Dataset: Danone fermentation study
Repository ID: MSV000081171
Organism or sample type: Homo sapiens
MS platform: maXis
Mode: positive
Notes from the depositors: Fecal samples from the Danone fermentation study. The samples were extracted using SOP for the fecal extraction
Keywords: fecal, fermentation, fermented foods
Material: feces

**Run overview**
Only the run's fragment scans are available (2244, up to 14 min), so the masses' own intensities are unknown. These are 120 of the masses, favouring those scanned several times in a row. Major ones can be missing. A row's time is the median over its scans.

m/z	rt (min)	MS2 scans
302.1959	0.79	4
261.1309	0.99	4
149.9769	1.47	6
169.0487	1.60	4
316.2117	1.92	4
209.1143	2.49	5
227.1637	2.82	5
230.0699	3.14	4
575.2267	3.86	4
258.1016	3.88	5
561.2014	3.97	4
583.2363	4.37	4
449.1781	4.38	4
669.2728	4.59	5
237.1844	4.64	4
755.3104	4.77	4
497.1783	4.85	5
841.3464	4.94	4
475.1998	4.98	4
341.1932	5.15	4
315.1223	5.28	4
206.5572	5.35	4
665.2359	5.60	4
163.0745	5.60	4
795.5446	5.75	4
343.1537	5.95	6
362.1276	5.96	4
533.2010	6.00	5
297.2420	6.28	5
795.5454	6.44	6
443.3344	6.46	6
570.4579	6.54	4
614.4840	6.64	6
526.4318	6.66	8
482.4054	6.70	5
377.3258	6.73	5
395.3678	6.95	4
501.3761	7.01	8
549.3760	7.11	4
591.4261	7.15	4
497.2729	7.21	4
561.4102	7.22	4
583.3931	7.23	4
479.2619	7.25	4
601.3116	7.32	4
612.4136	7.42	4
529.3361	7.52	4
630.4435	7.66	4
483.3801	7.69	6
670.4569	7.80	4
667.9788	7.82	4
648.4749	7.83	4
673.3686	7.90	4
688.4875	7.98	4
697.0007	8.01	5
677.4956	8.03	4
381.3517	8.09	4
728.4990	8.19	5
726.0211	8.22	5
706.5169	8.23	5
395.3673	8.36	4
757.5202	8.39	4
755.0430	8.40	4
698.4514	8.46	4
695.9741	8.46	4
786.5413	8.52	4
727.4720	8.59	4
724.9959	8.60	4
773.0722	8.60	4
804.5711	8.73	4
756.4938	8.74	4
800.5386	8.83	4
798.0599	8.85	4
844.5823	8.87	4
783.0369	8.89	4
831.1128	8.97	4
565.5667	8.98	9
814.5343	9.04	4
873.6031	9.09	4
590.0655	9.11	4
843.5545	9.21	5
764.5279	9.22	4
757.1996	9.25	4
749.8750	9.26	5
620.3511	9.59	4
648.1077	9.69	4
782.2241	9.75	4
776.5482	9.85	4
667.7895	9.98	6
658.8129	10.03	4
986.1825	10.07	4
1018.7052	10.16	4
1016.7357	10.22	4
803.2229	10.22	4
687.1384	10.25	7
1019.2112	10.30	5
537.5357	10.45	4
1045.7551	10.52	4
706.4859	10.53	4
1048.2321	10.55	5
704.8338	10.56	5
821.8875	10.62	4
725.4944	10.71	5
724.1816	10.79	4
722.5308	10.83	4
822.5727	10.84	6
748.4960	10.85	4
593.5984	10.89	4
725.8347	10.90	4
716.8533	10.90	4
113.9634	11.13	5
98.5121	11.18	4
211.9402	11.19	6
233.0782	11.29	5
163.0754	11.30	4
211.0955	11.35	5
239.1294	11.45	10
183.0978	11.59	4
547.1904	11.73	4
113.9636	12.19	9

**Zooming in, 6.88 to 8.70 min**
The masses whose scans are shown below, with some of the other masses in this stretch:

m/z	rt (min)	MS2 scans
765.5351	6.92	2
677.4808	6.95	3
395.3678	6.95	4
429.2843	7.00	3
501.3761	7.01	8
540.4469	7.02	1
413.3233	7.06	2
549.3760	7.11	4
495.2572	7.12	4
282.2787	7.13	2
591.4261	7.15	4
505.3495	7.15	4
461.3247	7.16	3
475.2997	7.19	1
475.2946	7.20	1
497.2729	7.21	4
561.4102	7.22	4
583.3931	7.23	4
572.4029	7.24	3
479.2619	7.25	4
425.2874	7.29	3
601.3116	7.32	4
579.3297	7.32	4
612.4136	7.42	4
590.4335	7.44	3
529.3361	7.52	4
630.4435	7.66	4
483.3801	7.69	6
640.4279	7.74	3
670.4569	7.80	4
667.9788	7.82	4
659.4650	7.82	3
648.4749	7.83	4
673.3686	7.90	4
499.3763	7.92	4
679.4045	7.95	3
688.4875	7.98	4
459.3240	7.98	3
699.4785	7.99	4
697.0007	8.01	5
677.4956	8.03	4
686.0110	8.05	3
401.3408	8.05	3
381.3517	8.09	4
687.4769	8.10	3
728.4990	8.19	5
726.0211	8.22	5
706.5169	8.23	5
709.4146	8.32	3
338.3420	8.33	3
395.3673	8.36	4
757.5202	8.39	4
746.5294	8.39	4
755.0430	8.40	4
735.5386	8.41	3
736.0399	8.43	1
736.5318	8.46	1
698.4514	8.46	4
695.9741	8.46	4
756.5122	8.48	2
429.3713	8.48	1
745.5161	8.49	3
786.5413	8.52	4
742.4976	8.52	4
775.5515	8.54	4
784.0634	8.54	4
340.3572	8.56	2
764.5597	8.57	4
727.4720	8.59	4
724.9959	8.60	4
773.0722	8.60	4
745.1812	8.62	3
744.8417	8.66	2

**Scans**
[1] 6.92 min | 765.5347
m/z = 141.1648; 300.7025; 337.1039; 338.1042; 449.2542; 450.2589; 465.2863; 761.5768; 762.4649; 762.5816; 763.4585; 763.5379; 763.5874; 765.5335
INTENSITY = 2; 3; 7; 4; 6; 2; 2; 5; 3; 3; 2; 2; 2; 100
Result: Best ion formula, uncertain: C38H78NaO13+. This ion alone may not settle the call.

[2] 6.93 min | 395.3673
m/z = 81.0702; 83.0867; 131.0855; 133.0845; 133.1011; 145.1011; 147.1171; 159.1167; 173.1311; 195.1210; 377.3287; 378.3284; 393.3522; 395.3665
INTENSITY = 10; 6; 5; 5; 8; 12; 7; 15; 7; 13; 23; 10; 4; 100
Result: Best ion formula, uncertain: C29H47+. This scan alone may not settle the call.

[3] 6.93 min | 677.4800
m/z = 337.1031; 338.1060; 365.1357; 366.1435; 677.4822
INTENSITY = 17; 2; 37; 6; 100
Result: Best ion formula, uncertain: C34H70NaO11+. This ion alone may not settle the call.

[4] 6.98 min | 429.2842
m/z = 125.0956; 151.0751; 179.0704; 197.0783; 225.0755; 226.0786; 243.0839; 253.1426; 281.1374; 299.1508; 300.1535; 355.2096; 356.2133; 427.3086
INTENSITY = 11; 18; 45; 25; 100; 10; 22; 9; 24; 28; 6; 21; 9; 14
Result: Likely formula C23H40O7 ([M+H]+, ion C23H41O7+). This scan alone may not settle the call. (p = 0.89).
Annotated peaks:
  355.2096: C19H31O6+ (loss of C4H10O)
  253.1426: C14H21O4+
  225.0755: C11H13O5+
  179.0704: C10H11O3+
  151.0751: C9H11O2+
  125.0956: C8H13O+

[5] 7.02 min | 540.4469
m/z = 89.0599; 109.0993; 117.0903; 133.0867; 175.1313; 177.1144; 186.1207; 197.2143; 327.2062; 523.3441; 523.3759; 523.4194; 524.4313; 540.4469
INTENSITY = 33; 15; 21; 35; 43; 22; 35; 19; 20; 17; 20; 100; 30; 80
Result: Best ion formula, uncertain: C28H62NO8+.

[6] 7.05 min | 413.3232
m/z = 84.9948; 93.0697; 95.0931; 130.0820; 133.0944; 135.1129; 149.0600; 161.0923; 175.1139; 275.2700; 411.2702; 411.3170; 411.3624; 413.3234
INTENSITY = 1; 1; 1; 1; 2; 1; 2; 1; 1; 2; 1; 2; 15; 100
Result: Best ion formula, uncertain: C22H46NaO5+. This ion alone may not settle the call.

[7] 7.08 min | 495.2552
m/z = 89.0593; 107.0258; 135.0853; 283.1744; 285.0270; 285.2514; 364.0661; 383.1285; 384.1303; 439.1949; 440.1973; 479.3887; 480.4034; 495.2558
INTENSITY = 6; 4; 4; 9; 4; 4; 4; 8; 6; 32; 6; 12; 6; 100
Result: Fragments with one fitting formula: 89.0593 C4H9O2+. Commonly read as 89.0593 (polyethylene glycol unit), though other structures fit.

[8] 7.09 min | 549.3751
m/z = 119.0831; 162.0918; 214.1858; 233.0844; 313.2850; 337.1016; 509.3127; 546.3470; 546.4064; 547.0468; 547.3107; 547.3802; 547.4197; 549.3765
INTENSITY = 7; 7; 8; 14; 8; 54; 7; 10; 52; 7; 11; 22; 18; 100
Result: Best ion formula, uncertain: C32H53O7+. This scan alone may not settle the call. Some main peaks are unassigned, so the spectrum may be mixed.

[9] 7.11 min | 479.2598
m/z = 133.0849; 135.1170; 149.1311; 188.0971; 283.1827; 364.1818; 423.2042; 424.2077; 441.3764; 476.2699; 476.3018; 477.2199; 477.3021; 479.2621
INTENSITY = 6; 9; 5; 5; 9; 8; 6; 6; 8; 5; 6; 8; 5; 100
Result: Tentatively diflucortolone pivalate, CC1CC2C3CC(F)C4=CC(=O)C=CC4(C)C3(F)C(O)CC2(C)C1C(=O)COC(=O)C(C)(C)C or a related isomer (C27H36F2O5, [M+H]+).

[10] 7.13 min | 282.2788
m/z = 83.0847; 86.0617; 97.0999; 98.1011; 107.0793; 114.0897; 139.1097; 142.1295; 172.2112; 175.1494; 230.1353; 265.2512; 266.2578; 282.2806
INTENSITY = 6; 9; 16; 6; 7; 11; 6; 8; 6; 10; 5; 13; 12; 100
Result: Best ion formula, uncertain: C18H36NO+.

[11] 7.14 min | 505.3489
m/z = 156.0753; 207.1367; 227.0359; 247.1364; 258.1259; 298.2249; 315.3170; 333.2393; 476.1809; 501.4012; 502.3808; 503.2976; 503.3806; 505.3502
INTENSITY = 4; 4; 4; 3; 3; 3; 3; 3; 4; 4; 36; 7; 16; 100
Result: Best ion formula, uncertain: C30H49O6+. This scan alone may not settle the call.

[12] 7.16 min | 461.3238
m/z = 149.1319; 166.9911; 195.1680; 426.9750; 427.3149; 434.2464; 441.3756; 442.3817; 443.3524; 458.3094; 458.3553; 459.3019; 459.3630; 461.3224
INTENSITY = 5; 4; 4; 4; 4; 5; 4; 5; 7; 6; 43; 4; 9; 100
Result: Best ion formula, uncertain: C28H45O5+. This scan alone may not settle the call.

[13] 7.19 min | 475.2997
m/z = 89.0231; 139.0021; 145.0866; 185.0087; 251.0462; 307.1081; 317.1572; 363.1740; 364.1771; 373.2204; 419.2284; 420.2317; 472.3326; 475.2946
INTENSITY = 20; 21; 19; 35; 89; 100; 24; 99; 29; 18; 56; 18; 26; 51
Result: Best ion formula, uncertain: C28H44O4P+. This scan alone may not settle the call.

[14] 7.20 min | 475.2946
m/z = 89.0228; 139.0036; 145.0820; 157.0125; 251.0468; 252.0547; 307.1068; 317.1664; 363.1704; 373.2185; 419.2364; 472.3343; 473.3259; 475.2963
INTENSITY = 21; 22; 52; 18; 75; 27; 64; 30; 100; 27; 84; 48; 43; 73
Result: Best ion formula, uncertain: C28H44O4P+. This scan alone may not settle the call.

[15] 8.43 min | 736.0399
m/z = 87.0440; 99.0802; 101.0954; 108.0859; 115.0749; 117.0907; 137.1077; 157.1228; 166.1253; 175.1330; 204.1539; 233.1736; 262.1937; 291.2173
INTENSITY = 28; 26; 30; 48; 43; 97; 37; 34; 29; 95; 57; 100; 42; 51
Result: Fragments with one fitting formula: 157.1228 C9H17O2+, 137.1077 C8H13N2+, 87.0440 C4H7O2+.

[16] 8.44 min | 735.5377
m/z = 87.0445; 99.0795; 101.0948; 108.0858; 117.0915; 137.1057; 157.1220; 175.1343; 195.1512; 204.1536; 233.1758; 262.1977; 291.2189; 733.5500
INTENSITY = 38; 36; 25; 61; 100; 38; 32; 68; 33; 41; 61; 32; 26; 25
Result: Fragments with one fitting formula: 117.0915 C6H13O2+, 87.0445 C4H7O2+.

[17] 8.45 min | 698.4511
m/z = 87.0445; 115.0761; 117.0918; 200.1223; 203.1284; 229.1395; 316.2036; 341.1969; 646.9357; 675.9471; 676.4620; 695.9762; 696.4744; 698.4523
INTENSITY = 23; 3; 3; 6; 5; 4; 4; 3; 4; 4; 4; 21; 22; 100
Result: Fragments with one fitting formula: 117.0918 C6H13O2+, 115.0761 C6H11O2+, 87.0445 C4H7O2+.

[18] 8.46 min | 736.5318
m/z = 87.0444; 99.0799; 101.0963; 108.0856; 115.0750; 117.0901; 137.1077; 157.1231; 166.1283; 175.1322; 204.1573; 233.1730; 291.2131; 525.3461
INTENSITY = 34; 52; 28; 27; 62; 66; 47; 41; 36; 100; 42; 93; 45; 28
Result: Composition C40H75NNaO9+; not identified further. This ion alone may not settle the call.

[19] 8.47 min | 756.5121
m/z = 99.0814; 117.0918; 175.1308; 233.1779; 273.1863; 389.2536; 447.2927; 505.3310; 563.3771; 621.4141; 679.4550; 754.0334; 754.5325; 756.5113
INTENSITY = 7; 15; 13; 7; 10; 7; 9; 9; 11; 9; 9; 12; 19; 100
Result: Best ion formula, uncertain: C41H75NO9P+. This scan alone may not settle the call.

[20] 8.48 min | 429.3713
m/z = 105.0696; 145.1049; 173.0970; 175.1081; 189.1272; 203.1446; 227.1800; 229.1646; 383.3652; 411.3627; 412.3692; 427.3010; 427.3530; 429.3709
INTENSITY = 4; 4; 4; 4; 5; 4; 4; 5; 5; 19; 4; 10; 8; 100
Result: Composition C29H49O2+; not identified further.

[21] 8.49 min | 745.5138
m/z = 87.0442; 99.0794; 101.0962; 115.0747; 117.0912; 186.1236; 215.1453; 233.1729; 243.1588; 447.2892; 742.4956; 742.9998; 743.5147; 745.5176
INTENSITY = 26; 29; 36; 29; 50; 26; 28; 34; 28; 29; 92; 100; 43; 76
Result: Fragments with one fitting formula: 117.0912 C6H13O2+, 101.0962 C6H13O+, 87.0442 C4H7O2+.

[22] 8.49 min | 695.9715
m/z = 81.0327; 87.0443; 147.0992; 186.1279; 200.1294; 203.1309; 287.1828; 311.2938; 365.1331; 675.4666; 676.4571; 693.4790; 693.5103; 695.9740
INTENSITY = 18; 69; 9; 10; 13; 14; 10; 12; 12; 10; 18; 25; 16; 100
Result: Fragments with one fitting formula: 87.0443 C4H7O2+.

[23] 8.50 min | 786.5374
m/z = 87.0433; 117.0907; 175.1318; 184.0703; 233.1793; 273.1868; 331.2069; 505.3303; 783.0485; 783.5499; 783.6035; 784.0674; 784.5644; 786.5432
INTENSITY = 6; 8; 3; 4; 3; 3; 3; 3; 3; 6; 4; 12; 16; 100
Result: Best ion formula, uncertain: C44H78NNaO7P+. This ion alone may not settle the call.

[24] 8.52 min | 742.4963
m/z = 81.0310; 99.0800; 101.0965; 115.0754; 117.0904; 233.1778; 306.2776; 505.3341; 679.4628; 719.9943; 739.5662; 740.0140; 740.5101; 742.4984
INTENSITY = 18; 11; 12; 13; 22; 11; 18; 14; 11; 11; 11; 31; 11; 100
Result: Fragments with one fitting formula: 115.0754 C6H11O2+, 101.0965 C6H13O+.

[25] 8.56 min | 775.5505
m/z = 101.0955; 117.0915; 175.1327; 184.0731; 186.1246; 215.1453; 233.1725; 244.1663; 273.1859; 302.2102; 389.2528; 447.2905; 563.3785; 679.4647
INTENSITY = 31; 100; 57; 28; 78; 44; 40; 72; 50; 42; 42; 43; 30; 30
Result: Fragments with one fitting formula: 117.0915 C6H13O2+.

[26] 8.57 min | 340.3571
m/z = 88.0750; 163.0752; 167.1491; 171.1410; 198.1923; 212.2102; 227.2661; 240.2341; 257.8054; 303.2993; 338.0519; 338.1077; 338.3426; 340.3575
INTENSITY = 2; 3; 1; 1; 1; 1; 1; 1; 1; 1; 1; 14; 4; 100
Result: Best ion formula, uncertain: C22H46NO+. This scan alone may not settle the call.

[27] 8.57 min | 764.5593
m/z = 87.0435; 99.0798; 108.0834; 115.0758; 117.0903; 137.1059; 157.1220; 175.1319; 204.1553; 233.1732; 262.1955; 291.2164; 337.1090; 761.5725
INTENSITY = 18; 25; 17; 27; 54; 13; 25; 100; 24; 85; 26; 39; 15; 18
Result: A weak lead: PC 36:4, C44H80NO8P, [M+H-H2O]+. This scan alone may not settle the call. (p = 0.68).
Annotated peaks:
  233.1732: C12H25O4+
  175.1319: C9H19O3+
  157.1220: C9H17O2+
  117.0903: C6H13O2+
  115.0758: C6H11O2+
  99.0798: C6H11O+
  87.0435: C4H7O2+

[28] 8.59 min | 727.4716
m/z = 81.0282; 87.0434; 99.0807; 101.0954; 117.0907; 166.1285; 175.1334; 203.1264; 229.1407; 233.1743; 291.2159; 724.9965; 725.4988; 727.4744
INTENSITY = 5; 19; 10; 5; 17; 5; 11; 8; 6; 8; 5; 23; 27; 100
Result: Fragments with one fitting formula: 99.0807 C6H11O+, 87.0434 C4H7O2+.

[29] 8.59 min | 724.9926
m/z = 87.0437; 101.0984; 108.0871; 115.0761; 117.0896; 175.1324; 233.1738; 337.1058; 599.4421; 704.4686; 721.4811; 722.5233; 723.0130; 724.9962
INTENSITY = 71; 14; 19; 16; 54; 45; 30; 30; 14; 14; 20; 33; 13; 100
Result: Fragments with one fitting formula: 115.0761 C6H11O2+, 87.0437 C4H7O2+.

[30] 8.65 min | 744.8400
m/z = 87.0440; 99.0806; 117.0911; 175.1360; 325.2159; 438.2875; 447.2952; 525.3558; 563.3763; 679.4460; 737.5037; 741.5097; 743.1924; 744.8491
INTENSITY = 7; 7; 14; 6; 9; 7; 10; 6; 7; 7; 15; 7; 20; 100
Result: Fragments with one fitting formula: 117.0911 C6H13O2+, 99.0806 C6H11O+, 87.0440 C4H7O2+.

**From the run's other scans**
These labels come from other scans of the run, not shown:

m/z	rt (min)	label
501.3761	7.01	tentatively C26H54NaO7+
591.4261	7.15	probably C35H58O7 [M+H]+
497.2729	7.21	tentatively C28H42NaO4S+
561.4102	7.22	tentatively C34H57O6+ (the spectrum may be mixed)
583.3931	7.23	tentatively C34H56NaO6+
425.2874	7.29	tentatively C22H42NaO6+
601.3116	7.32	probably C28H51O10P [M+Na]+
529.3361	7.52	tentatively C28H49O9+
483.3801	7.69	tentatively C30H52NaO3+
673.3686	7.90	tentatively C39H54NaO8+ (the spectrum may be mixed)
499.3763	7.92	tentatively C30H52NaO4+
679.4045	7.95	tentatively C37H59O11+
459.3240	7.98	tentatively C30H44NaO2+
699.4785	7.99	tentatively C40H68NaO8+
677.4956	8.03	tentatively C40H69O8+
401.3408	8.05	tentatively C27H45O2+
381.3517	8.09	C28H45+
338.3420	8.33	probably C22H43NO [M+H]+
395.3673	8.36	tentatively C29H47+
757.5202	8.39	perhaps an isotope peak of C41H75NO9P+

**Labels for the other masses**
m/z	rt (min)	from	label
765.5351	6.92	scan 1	tentatively C38H78NaO13+
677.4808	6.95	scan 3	tentatively C34H70NaO11+
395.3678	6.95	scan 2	tentatively C29H47+
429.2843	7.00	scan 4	probably C23H40O7 [M+H]+
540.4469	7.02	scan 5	tentatively C28H62NO8+
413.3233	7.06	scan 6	tentatively C22H46NaO5+
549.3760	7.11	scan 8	tentatively C32H53O7+ (the spectrum may be mixed), in a PEG-type series, so probably a contaminant
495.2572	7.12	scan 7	unknown
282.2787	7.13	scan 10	tentatively C18H36NO+
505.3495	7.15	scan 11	tentatively C30H49O6+, in a PEG-type series, so probably a contaminant
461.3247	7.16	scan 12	tentatively C28H45O5+, in a PEG-type series, so probably a contaminant
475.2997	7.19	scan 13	tentatively C28H44O4P+
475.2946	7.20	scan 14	tentatively C28H44O4P+
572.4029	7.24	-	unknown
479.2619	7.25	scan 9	tentatively diflucortolone pivalate or an isomer, C27H36F2O5 [M+H]+
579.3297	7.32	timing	probably [M+H]+ of the molecule that gives 601.3116 (C28H51O10P)
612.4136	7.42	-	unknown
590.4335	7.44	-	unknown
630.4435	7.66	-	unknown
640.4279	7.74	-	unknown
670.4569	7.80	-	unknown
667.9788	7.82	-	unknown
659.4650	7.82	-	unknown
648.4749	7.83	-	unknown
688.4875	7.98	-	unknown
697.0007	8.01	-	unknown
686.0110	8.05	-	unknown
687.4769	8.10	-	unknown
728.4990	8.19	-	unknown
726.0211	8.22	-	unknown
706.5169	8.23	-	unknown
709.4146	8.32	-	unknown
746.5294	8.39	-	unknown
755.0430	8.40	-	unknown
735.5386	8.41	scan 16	unknown
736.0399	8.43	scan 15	unknown
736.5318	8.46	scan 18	probably C40H75NNaO9+
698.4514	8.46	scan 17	unknown
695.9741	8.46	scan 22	unknown
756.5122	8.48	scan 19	tentatively C41H75NO9P+
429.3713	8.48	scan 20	probably C29H49O2+
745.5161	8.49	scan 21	unknown
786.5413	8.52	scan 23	tentatively C44H78NNaO7P+
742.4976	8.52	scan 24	unknown
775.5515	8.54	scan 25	unknown
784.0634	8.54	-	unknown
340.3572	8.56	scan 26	tentatively C22H46NO+
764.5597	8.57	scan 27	tentatively PC 36:4, C44H80NO8P [M+H-H2O]+
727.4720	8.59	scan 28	unknown
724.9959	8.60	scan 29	unknown
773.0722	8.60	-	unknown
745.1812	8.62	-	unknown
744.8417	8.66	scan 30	unknown

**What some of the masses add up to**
- At 7.32 min, 2 masses probably come from one molecule, C28H51O10P: 601.3116 [M+Na]+ and 579.3297 [M+H]+.